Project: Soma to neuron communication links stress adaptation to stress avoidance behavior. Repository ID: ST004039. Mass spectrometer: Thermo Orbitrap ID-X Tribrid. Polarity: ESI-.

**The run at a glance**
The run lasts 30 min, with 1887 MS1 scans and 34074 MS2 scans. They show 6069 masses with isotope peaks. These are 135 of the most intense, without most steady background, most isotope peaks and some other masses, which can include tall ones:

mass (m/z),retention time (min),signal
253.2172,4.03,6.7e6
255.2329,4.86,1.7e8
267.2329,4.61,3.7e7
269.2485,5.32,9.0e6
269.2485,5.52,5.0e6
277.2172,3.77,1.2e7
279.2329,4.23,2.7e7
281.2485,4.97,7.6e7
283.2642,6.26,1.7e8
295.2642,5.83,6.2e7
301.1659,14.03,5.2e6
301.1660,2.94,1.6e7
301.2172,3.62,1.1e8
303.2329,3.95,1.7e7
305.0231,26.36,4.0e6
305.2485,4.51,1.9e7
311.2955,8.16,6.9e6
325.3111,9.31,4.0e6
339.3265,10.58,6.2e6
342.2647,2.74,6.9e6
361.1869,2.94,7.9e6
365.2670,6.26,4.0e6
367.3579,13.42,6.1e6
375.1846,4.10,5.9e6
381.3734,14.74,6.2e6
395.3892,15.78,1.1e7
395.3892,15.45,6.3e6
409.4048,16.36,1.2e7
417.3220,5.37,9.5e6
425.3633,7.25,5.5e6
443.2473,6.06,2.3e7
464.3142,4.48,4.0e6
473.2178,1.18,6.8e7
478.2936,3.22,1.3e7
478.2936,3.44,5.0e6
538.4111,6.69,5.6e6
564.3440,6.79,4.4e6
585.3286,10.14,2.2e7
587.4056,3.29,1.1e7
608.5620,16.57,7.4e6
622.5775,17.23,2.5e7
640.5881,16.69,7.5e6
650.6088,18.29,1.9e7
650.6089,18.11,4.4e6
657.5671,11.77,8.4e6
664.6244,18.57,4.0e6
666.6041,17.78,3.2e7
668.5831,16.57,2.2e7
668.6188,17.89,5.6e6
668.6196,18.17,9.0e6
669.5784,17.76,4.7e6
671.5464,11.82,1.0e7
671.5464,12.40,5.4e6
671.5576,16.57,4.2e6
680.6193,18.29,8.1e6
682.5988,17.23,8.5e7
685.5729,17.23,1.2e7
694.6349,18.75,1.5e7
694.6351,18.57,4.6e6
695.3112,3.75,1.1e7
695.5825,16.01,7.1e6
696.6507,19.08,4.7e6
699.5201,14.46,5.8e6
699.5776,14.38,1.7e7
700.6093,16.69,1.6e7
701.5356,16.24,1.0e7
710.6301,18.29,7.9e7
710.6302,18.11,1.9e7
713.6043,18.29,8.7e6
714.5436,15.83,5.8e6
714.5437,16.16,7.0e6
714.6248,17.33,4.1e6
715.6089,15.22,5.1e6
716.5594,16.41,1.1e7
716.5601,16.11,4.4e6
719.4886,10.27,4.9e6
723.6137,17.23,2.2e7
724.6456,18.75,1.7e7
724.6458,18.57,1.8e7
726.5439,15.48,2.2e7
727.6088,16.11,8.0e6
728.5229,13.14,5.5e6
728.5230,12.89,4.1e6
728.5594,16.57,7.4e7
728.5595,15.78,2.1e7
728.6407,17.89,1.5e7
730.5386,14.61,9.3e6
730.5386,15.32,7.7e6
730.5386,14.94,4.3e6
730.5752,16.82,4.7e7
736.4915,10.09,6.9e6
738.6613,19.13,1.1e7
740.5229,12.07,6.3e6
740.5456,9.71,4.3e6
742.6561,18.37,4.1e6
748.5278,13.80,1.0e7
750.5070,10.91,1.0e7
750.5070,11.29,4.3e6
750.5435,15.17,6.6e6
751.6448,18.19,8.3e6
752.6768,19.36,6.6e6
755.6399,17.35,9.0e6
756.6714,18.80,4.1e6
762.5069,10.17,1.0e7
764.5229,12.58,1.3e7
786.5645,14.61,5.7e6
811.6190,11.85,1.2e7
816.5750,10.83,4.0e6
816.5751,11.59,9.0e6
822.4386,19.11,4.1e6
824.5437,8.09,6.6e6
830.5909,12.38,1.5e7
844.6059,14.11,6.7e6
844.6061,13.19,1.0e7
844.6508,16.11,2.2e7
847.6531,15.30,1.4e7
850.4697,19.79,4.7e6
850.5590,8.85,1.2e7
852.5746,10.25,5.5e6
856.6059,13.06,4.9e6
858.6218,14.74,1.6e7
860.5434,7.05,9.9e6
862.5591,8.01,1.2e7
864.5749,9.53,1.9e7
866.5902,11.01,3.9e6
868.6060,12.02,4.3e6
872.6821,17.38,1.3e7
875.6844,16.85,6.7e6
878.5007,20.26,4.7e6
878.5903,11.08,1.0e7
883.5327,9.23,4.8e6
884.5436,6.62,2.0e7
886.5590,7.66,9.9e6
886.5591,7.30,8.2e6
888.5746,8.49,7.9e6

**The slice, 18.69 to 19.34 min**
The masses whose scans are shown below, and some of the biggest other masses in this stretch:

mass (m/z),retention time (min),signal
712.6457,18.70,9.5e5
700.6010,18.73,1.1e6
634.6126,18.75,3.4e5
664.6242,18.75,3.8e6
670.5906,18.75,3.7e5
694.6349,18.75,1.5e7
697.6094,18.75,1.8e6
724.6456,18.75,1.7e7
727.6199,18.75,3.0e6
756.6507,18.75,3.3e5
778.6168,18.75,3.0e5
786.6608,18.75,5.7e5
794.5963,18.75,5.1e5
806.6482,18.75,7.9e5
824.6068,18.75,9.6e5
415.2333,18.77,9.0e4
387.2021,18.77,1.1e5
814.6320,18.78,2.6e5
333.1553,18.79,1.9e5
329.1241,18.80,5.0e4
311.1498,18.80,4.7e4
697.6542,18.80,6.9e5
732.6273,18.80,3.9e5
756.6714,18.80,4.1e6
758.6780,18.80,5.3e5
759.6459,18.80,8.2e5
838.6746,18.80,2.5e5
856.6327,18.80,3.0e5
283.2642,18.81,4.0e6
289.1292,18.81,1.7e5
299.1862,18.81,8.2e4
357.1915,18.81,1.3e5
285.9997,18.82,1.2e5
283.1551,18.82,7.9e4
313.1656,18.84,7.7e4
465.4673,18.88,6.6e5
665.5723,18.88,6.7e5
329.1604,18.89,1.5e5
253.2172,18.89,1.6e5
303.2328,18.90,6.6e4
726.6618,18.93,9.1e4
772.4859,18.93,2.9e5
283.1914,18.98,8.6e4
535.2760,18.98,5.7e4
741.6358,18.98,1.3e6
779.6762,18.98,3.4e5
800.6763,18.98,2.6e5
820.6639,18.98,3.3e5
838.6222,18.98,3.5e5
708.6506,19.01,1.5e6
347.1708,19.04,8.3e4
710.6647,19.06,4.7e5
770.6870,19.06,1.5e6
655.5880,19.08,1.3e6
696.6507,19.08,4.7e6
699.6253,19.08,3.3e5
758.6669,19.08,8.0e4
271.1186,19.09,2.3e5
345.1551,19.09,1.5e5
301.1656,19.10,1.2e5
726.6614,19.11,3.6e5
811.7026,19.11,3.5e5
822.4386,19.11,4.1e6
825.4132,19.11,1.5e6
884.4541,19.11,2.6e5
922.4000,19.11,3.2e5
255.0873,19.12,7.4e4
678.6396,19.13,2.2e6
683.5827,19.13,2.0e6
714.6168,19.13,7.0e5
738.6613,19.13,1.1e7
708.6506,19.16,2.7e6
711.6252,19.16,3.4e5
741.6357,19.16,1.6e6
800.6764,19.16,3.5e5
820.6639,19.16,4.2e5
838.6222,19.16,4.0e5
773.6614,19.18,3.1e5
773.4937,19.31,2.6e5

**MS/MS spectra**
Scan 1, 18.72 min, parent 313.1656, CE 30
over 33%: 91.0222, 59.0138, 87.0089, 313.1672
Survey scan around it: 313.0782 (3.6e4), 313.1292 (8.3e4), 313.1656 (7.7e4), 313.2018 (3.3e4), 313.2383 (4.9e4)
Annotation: Best ion formula, uncertain: C16H25O6-. A better scan would help confirm this. Estimated probability 0.83. The spectrum may be mixed.
Peak assignments: 313.1672: C16H25O6- (precursor); 87.0089: C3H3O3-; 59.0138: C2H3O2-

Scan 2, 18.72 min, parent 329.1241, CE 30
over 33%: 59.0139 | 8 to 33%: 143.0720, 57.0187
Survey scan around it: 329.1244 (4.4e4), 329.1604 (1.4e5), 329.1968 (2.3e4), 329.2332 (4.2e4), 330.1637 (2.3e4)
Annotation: Best ion formula, uncertain: C15H21O8-. Estimated probability 0.51. The spectrum may be mixed.
Peak assignments: 143.0720: C7H11O3- (loss of C8H10O5); 59.0139: C2H3O2-

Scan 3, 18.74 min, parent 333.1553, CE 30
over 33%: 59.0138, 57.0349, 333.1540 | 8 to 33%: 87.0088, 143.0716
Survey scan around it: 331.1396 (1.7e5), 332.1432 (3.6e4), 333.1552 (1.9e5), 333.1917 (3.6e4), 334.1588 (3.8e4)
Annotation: Composition C15H25O8-; not identified further. A better scan would help confirm this. Estimated probability 0.91.
Peak assignments: 333.1540: C15H25O8- (precursor); 143.0716: C7H11O3- (loss of C8H14O5); 87.0088: C3H3O3-; 59.0138: C2H3O2-; 57.0349: C3H5O-

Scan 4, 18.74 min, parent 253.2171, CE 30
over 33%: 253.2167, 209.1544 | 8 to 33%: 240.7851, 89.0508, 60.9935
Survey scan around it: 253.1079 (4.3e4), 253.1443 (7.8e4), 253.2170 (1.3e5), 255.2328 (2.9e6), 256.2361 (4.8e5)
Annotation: Likely formula C16H30O2 ([M-H]-, ion C16H29O2-). Estimated probability 0.73.
Peak assignments: 253.2167: C16H29O2- (precursor); 209.1544: C13H21O2- (loss of C3H8)

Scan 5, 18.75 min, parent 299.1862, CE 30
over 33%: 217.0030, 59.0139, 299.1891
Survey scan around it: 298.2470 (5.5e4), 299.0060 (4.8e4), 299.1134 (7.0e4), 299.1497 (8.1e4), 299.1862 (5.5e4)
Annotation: Best ion formula, uncertain: C16H27O5-. A better scan would help confirm this. The spectrum may be mixed.

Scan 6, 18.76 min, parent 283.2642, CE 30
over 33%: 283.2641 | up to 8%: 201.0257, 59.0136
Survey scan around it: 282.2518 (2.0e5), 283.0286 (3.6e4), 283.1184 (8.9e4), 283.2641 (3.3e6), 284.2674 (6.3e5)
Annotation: Composition C18H35O2-; not identified further. Possibly formed in the source.

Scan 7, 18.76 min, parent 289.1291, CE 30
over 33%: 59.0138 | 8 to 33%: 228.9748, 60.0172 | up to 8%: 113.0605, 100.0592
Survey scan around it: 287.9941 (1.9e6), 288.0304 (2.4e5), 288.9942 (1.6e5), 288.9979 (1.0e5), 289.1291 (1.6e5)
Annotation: Best ion formula, uncertain: C13H21O7-. Estimated probability 0.80. The spectrum may be mixed.
Peak assignments: 113.0605: C6H9O2- (loss of C7H12O5); 59.0138: C2H3O2-

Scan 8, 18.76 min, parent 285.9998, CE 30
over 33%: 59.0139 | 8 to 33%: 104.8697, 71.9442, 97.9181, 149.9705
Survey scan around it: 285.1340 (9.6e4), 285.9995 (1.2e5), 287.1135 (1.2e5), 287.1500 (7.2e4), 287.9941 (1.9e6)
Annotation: Likely inorganic or metal-containing ion. Estimated probability 0.65. The spectrum may be mixed.

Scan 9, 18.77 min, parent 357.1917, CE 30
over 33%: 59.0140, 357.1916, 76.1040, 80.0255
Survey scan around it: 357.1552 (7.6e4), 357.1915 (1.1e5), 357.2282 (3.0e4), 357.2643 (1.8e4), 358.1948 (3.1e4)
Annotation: Best ion formula, uncertain: C18H29O7-. Estimated probability 0.64. The spectrum may be mixed.
Peak assignments: 357.1916: C18H29O7- (precursor); 59.0140: C2H3O2-

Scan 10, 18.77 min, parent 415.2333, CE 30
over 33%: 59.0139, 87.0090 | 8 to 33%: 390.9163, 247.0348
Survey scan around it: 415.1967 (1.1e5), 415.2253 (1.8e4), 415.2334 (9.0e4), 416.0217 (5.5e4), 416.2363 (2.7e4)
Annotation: Likely formula C20H34O6 ([M+HCOO]-, ion C21H35O8-). Estimated probability 0.83. The spectrum may be mixed.
Candidates for C20H34O6 [M+HCOO]-, with the chance of each: Platenolide II, CCC1CC(C)C(O)C=CC=CCC(C)OC(=O)CC(O)C(OC)C1O: 29%; none of these: 71%
Peak assignments: 87.0090: C3H3O3-; 59.0139: C2H3O2-

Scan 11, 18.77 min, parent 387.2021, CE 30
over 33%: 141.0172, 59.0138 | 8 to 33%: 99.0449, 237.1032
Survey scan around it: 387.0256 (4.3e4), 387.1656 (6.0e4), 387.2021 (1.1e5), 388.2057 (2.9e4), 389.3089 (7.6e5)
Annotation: Best ion formula, uncertain: C19H31O8-. A better scan would help confirm this. Some main peaks are unassigned, so the spectrum may be mixed. The spectrum may be mixed.

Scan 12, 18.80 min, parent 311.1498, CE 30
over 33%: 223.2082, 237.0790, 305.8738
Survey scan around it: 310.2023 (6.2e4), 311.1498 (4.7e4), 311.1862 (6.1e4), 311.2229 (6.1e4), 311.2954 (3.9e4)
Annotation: Best ion formula, uncertain: C16H23O6-. This ion alone may not settle the call. The spectrum may be mixed.

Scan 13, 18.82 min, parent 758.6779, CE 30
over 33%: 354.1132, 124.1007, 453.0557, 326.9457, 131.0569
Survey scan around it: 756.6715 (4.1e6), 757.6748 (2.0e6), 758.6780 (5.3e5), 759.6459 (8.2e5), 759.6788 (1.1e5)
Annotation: Best ion formula, uncertain: C45H90NO7-. What was isolated is the M+2 isotope of that ion.

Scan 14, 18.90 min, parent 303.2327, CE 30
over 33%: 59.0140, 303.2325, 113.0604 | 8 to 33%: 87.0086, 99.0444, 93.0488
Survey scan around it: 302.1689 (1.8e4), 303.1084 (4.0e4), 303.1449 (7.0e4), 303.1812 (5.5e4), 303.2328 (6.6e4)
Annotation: Likely formula C20H32O2 ([M-H]-, ion C20H31O2-). A better scan would help confirm this. Estimated probability 0.75. The spectrum may be mixed.
Peak assignments: 303.2325: C20H31O2- (precursor); 113.0604: C6H9O2- (loss of C14H22); 99.0444: C5H7O2-; 59.0140: C2H3O2-

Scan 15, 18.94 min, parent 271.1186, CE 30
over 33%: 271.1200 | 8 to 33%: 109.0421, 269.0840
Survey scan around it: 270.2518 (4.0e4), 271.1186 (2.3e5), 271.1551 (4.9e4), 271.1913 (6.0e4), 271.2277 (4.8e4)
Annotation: Composition C13H19O6-; not identified further. A better scan would help confirm this.

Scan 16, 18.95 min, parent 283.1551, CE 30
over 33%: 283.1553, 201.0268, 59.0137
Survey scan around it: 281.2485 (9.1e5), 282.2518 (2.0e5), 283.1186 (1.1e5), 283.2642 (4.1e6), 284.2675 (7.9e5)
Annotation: Best ion formula, uncertain: C15H23O5-. This ion alone may not settle the call. The spectrum may be mixed.

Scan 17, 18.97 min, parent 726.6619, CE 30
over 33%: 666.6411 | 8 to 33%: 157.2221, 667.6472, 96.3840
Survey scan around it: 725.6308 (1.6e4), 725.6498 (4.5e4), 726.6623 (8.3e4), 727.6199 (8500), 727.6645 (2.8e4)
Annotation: Likely formula C42H85NO4 ([M+CH3COO]-, ion C44H88NO6-). Estimated probability 0.99. Likely class: Sphingolipids.
Peak assignments: 666.6411: C42H84NO4- (loss of C2H4O2)

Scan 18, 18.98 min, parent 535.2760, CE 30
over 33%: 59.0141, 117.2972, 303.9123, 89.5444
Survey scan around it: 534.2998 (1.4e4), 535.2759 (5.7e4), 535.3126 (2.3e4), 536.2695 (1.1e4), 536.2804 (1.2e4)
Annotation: Best ion formula, uncertain: C25H43O12-. This ion alone may not settle the call. Some main peaks are unassigned, so the spectrum may be mixed.

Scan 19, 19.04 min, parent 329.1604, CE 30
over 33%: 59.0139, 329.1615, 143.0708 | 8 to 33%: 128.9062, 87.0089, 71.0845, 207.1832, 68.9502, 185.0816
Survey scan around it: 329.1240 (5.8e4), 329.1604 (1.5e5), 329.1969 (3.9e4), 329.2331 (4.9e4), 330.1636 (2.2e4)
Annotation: Best ion formula, uncertain: C16H25O7-. A better scan would help confirm this. Estimated probability 0.85.
Peak assignments: 329.1615: C16H25O7- (precursor); 185.0816: C9H13O4- (loss of C7H12O3); 143.0708: C7H11O3- (loss of C9H14O4); 87.0089: C3H3O3-; 59.0139: C2H3O2-

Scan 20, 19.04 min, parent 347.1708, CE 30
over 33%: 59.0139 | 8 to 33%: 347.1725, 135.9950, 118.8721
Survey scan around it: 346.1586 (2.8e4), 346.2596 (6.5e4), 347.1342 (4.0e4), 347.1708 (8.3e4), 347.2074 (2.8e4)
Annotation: Best ion formula, uncertain: C16H27O8-. Estimated probability 0.85. The spectrum may be mixed.
Peak assignments: 347.1725: C16H27O8- (precursor); 59.0139: C2H3O2-

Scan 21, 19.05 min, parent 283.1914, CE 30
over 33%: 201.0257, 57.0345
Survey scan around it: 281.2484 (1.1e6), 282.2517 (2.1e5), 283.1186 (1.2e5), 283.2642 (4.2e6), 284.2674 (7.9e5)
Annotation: Best ion formula, uncertain: C16H27O4-. This ion alone may not settle the call. The spectrum may be mixed.

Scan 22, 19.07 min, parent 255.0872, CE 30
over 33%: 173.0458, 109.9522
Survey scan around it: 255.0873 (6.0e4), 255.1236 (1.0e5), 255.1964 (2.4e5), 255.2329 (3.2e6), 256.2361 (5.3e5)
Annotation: Composition C12H15O6-; not identified further. A better scan would help confirm this. Estimated probability 0.97. The spectrum may be mixed.
Peak assignments: 173.0458: C7H9O5- (loss of C5H6O)

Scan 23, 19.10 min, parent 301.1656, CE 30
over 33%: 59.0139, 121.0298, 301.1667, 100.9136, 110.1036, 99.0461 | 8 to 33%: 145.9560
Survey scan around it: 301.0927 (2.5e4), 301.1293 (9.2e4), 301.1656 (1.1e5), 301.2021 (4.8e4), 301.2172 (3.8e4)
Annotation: Composition C15H25O6-; not identified further. A better scan would help confirm this. Estimated probability 0.97. The spectrum may be mixed.
Peak assignments: 301.1667: C15H25O6- (precursor); 121.0298: C7H5O2-; 99.0461: C5H7O2-; 59.0139: C2H3O2-

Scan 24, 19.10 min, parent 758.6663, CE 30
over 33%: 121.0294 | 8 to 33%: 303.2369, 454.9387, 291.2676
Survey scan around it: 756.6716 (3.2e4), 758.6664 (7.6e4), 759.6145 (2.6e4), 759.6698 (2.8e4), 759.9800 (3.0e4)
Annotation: Best ion formula, uncertain: C45H90NO7-. What was isolated is the M+2 isotope of that ion. Estimated probability 0.66.

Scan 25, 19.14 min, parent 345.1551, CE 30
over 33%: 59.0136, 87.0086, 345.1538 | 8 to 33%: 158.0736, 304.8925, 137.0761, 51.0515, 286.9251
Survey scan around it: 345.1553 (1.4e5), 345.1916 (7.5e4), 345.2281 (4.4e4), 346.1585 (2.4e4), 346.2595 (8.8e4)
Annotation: Best ion formula, uncertain: C16H25O8-. Estimated probability 0.65.
Peak assignments: 345.1538: C16H25O8- (precursor); 158.0736: C11H10O-•; 87.0086: C3H3O3-; 59.0136: C2H3O2-

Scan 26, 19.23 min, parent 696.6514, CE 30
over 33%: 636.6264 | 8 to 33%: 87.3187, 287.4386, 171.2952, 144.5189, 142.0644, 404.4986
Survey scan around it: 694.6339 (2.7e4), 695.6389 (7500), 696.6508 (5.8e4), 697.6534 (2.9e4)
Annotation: Composition C43H86NO5-; not identified further. A better scan would help confirm this.

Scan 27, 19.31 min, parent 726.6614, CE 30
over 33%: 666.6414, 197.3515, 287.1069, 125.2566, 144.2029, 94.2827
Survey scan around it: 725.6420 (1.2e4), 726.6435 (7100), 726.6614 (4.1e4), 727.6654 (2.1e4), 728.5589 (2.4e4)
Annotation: Best ion formula, uncertain: C44H88NO6-. A better scan would help confirm this. Some main peaks are unassigned, so the spectrum may be mixed.

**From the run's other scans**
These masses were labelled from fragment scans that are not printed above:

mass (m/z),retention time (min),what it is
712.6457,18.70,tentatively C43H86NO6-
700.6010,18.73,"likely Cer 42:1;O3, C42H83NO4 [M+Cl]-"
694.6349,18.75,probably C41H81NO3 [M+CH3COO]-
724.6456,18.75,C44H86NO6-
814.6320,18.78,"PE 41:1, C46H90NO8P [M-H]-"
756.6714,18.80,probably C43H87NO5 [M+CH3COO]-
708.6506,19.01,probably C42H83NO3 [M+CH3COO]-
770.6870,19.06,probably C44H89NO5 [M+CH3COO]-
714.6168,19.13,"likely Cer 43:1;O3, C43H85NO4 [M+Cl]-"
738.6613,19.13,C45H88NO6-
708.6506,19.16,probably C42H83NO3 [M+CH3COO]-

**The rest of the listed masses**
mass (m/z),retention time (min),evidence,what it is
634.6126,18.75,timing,probably [M-H]- of the molecule that gives 694.6349 (C41H81NO3)
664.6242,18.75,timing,probably [M-H]- of the molecule that gives 700.6010 (likely Cer 42:1;O3)
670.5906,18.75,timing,probably [M+Cl]- of the molecule that gives 694.6349 (C41H81NO3)
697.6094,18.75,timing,probably [M+NO3]- of the molecule that gives 694.6349 (C41H81NO3)
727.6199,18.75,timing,probably [M+NO3]- of the molecule that gives 700.6010 (likely Cer 42:1;O3)
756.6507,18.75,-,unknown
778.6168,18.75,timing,probably [M+CF3COO]- of the molecule that gives 700.6010 (likely Cer 42:1;O3)
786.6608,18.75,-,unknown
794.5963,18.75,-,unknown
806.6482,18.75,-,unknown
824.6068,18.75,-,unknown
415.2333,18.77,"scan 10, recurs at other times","probably C20H34O6 [M+HCOO]- (the spectrum may be mixed) (perhaps background, or a peak's tail)"
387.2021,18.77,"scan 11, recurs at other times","tentatively C19H31O8- (the spectrum may be mixed) (perhaps background, or a peak's tail)"
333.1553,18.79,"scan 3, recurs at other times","probably C15H25O8- (perhaps background, or a peak's tail)"
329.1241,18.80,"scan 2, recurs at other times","tentatively C15H21O8- (the spectrum may be mixed) (perhaps background, or a peak's tail)"
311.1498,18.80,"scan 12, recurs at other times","tentatively C16H23O6- (the spectrum may be mixed) (perhaps background, or a peak's tail)"
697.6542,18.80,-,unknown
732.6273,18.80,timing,probably [M+Cl]- of the molecule that gives 756.6714 (C43H87NO5)
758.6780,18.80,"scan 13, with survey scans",probably an isotope peak of 756.6714
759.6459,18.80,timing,probably [M+NO3]- of the molecule that gives 756.6714 (C43H87NO5)
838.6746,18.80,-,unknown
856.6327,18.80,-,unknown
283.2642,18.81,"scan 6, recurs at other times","probably C18H35O2- (perhaps background, or a peak's tail)"
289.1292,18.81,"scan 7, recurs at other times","tentatively C13H21O7- (the spectrum may be mixed) (perhaps background, or a peak's tail)"
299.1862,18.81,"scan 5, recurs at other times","tentatively C16H27O5- (the spectrum may be mixed) (perhaps background, or a peak's tail)"
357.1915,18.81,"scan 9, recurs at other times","tentatively C18H29O7- (the spectrum may be mixed) (perhaps background, or a peak's tail)"
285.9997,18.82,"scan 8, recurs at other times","probably an inorganic or metal-containing ion (perhaps background, or a peak's tail)"
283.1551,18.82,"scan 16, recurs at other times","tentatively C15H23O5- (the spectrum may be mixed) (perhaps background, or a peak's tail)"
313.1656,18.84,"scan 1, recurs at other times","tentatively C16H25O6- (the spectrum may be mixed) (perhaps background, or a peak's tail)"
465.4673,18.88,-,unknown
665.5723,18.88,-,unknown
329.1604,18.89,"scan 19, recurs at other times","tentatively C16H25O7- (perhaps background, or a peak's tail)"
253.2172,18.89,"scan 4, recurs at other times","probably C16H30O2 [M-H]- (perhaps background, or a peak's tail)"
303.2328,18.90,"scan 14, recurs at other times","probably C20H32O2 [M-H]- (the spectrum may be mixed) (perhaps background, or a peak's tail)"
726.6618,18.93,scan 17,probably C42H85NO4 [M+CH3COO]-
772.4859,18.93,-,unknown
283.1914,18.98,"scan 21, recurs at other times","tentatively C16H27O4- (the spectrum may be mixed) (perhaps background, or a peak's tail)"
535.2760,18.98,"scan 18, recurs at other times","tentatively C25H43O12- (the spectrum may be mixed) (perhaps background, or a peak's tail)"
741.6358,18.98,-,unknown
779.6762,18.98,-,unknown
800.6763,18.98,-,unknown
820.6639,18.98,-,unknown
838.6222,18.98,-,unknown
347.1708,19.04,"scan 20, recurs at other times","tentatively C16H27O8- (the spectrum may be mixed) (perhaps background, or a peak's tail)"
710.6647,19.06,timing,probably [M-H]- of the molecule that gives 770.6870 (C44H89NO5)
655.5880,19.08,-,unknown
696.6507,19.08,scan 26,probably C43H86NO5-
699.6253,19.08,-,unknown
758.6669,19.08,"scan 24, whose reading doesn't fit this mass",unknown
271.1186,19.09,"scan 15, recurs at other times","probably C13H19O6- (perhaps background, or a peak's tail)"
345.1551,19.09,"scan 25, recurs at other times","tentatively C16H25O8- (perhaps background, or a peak's tail)"
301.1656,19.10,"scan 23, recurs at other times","probably C15H25O6- (the spectrum may be mixed) (perhaps background, or a peak's tail)"
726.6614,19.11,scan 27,tentatively C44H88NO6- (the spectrum may be mixed)
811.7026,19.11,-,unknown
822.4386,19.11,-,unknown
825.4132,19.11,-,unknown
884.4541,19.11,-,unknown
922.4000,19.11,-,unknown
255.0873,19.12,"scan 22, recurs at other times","probably C12H15O6- (the spectrum may be mixed) (perhaps background, or a peak's tail)"
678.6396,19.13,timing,probably [M-H]- of the molecule that gives 714.6168 (likely Cer 43:1;O3)
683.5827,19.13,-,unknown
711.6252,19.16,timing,probably [M+NO3]- of the molecule that gives 708.6506 (C42H83NO3)
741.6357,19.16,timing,probably [M+NO3]- of the molecule that gives 714.6168 (likely Cer 43:1;O3)
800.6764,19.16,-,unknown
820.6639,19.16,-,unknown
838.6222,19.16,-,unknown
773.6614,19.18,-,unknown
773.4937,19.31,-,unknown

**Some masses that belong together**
- At 18.73 min, 4 masses probably come from one molecule, likely Cer 42:1;O3 (C42H83NO4): 700.6010 [M+Cl]-, 664.6242 [M-H]-, 727.6199 [M+NO3]- and 778.6168 [M+CF3COO]-.
- At 18.75 min, 4 masses probably come from one molecule, C41H81NO3: 694.6349 [M+CH3COO]-, 634.6126 [M-H]-, 670.5906 [M+Cl]- and 697.6094 [M+NO3]-.
- At 18.80 min, 3 masses probably come from one molecule, C43H87NO5: 756.6714 [M+CH3COO]-, 732.6273 [M+Cl]- and 759.6459 [M+NO3]-.
- At 19.06 min, 2 masses probably come from one molecule, C44H89NO5: 770.6870 [M+CH3COO]- and 710.6647 [M-H]-.
- At 19.13 min, 3 masses probably come from one molecule, likely Cer 43:1;O3 (C43H85NO4): 714.6168 [M+Cl]-, 678.6396 [M-H]- and 741.6357 [M+NO3]-.
- At 19.16 min, 2 masses probably come from one molecule, C42H83NO3: 708.6506 [M+CH3COO]- and 711.6252 [M+NO3]-.